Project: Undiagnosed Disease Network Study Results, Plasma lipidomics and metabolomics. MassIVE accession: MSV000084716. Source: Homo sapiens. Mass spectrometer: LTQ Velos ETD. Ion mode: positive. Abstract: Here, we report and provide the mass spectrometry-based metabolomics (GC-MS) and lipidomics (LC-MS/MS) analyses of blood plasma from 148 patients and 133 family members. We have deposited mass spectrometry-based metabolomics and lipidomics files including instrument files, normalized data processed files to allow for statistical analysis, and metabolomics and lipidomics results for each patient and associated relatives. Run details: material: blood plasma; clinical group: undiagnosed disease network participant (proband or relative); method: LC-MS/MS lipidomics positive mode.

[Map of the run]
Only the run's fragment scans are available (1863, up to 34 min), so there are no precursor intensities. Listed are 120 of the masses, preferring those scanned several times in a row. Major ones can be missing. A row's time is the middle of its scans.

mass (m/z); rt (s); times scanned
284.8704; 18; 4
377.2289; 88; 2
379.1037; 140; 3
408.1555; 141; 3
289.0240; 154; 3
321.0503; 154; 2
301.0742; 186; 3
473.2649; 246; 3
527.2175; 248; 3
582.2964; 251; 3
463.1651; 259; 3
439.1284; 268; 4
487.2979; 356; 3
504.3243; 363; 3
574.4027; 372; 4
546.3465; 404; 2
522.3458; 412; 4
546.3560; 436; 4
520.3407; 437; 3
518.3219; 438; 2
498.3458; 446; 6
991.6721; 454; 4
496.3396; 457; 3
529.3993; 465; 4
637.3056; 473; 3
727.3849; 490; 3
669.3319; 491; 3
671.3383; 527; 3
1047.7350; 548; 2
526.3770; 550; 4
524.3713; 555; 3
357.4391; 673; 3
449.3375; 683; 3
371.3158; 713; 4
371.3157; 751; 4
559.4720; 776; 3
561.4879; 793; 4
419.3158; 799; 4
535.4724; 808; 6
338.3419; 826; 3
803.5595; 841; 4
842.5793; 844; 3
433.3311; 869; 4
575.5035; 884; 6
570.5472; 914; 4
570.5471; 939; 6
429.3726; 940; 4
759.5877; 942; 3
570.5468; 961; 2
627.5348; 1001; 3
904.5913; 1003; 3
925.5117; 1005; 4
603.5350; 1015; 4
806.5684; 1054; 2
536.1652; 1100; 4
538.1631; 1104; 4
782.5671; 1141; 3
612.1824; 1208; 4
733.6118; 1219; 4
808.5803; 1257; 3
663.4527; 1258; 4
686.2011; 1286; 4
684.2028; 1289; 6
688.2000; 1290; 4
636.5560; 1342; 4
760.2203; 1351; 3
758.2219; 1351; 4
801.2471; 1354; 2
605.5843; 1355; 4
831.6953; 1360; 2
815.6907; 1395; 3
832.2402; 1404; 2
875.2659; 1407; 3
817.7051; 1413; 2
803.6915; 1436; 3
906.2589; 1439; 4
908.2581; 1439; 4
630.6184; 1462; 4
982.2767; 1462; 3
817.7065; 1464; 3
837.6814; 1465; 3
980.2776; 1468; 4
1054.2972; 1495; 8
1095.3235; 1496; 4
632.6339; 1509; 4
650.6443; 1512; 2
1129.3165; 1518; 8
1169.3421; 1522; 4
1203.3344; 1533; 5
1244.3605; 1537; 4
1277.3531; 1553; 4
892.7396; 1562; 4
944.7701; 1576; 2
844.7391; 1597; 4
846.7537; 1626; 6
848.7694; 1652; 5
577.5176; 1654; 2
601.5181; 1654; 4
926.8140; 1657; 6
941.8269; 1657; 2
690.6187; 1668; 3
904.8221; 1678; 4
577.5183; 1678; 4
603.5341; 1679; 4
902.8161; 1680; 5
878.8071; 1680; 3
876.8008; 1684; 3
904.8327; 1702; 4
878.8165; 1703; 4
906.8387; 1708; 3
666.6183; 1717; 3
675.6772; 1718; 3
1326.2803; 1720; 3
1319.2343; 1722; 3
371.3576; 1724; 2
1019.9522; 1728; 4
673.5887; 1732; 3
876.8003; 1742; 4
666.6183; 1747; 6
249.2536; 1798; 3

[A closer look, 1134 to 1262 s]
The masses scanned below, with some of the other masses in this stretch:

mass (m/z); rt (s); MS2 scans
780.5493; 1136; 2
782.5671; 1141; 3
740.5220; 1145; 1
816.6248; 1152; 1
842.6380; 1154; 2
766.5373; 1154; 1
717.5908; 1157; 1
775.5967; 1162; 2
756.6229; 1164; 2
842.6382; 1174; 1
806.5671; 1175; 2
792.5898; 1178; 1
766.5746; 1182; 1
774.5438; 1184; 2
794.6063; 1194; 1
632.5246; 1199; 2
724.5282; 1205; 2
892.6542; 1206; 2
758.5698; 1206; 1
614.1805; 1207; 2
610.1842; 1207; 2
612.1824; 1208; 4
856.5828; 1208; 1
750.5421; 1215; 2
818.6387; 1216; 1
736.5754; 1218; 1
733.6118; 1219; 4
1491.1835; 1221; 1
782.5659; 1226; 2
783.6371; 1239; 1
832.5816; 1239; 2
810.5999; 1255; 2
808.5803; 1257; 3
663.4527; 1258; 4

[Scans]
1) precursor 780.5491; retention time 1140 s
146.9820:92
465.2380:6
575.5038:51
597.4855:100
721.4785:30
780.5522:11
C42H80NNaO8P+; most likely C42H80NO8P as [M+Na]+. No structure assigned. Likely class: Glycerophospholipids.
Assigned peaks: 146.9820: C2H5NaO4P+; 465.2380: C23H39NaO6P+; 721.4785: C39H71NaO8P+ (loss of C3H9N); 780.5522: C42H80NNaO8P+ (precursor)

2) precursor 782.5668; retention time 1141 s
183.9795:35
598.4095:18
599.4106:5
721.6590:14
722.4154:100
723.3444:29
Tentative composition C44H81NO8P+. Much of the strong signal is not assigned to this ion.

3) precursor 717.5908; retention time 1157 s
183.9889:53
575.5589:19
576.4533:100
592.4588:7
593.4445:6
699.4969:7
Likely the lipid SM 35:1;O2 (C40H81N2O6P, [M+H]+).

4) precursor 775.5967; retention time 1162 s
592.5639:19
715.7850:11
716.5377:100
Likely the lipid PC 34:2 (C42H80NO8P, [M+NH4]+). A better scan would help confirm this.

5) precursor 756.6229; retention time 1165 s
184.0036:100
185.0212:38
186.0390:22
Ranked ion formulas (unconfirmed): C44H87NO6P+ 0.19.

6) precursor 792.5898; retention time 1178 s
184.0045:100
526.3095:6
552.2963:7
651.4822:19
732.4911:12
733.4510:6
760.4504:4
Tentative composition C46H83NO7P+.

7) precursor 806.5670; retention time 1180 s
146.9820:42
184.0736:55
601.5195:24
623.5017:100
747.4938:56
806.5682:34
Likely the lipid PC 36:3 (C44H82NO8P, [M+Na]+).
Assigned peaks: 146.9820: C2H5NaO4P+; 747.4938: C41H73NaO8P+ (loss of C3H9N); 806.5682: C44H82NNaO8P+ (precursor)

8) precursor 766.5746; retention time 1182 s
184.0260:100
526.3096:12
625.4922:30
Tentative composition C44H81NO7P+. A better scan would help confirm this. Much of the strong signal is not assigned to this ion.

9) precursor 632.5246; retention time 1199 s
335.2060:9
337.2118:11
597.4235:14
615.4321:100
The ion is C39H70NO5+. A better scan would help confirm this. Much of the strong signal is not assigned to this ion.

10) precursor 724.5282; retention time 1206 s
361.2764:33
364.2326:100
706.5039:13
Tentative composition C41H75NO7P+.

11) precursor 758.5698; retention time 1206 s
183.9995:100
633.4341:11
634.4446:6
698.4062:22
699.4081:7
Tentative composition C42H81NO8P+.

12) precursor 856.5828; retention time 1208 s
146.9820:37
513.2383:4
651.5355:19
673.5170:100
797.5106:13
A weak lead: PC 40:6, C48H84NO8P, [M+Na]+.
Assigned peaks: 146.9820: C2H5NaO4P+; 513.2383: C27H39NaO6P+; 797.5106: C45H75NaO8P+ (loss of C3H9N)

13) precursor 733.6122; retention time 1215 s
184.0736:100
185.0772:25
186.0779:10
Tentative composition C41H84N2O6P+. The selected precursor is its M+2 isotope peak.

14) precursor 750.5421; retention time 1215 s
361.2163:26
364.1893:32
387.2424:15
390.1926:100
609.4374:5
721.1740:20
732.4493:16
Tentative composition C43H77NO7P+. A better scan would help confirm this.

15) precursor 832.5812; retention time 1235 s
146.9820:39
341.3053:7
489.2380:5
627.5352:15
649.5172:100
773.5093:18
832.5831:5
A weak lead: PC 38:4, C46H84NO8P, [M+Na]+.
Assigned peaks: 146.9820: C2H5NaO4P+; 341.3053: C21H41O3+; 489.2380: C25H39NaO6P+; 773.5093: C43H75NaO8P+ (loss of C3H9N); 832.5831: C46H84NNaO8P+ (precursor)

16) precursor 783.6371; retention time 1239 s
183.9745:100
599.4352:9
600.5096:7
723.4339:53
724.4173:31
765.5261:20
The ion is C45H88N2O6P+. A better scan would help confirm this. Much of the strong signal is not assigned to this ion.

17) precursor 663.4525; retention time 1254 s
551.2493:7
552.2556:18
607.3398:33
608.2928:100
The ion is C42H64O4P+. A better scan would help confirm this. Much of the strong signal is not assigned to this ion.

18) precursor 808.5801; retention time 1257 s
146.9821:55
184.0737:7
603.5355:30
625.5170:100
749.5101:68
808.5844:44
Tentative composition C44H84NNaO8P+. Likely class: Glycerophospholipids.
Assigned peaks: 146.9821: C2H5NaO4P+; 603.5355: C39H71O4+; 749.5101: C41H75NaO8P+ (loss of C3H9N); 808.5844: C44H84NNaO8P+ (precursor)

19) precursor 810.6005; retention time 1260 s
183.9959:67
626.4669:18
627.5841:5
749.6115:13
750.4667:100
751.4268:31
Tentative composition C46H85NO8P+. A better scan would help confirm this. Much of the strong signal is not assigned to this ion.

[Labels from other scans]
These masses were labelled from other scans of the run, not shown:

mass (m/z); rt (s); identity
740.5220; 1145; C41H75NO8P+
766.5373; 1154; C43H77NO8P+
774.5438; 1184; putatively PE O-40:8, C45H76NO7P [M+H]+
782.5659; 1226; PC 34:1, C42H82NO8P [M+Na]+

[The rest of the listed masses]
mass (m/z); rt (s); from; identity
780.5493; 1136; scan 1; probably C42H80NO8P [M+Na]+
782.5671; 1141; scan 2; tentatively C44H81NO8P+ (the spectrum may be mixed)
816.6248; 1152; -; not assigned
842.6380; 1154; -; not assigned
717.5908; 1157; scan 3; likely SM 35:1;O2, C40H81N2O6P [M+H]+
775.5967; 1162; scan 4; likely PC 34:2, C42H80NO8P [M+NH4]+
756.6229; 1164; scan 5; not assigned
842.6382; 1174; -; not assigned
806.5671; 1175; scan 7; likely PC 36:3, C44H82NO8P [M+Na]+
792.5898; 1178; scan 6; tentatively C46H83NO7P+
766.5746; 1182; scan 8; tentatively C44H81NO7P+ (the spectrum may be mixed)
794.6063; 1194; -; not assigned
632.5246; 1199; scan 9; probably C39H70NO5+ (the spectrum may be mixed)
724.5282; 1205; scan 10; tentatively C41H75NO7P+
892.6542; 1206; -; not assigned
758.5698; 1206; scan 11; tentatively C42H81NO8P+
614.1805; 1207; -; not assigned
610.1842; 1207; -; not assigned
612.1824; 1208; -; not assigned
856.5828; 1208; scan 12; tentatively PC 40:6, C48H84NO8P [M+Na]+
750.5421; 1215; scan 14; tentatively C43H77NO7P+
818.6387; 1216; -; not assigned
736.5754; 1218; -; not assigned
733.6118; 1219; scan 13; perhaps an isotope peak of C41H84N2O6P+
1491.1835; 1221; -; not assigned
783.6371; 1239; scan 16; probably C45H88N2O6P+ (the spectrum may be mixed)
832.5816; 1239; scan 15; tentatively PC 38:4, C46H84NO8P [M+Na]+
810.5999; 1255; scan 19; tentatively C46H85NO8P+ (the spectrum may be mixed)
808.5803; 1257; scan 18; tentatively C44H84NNaO8P+
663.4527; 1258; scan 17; probably C42H64O4P+ (the spectrum may be mixed)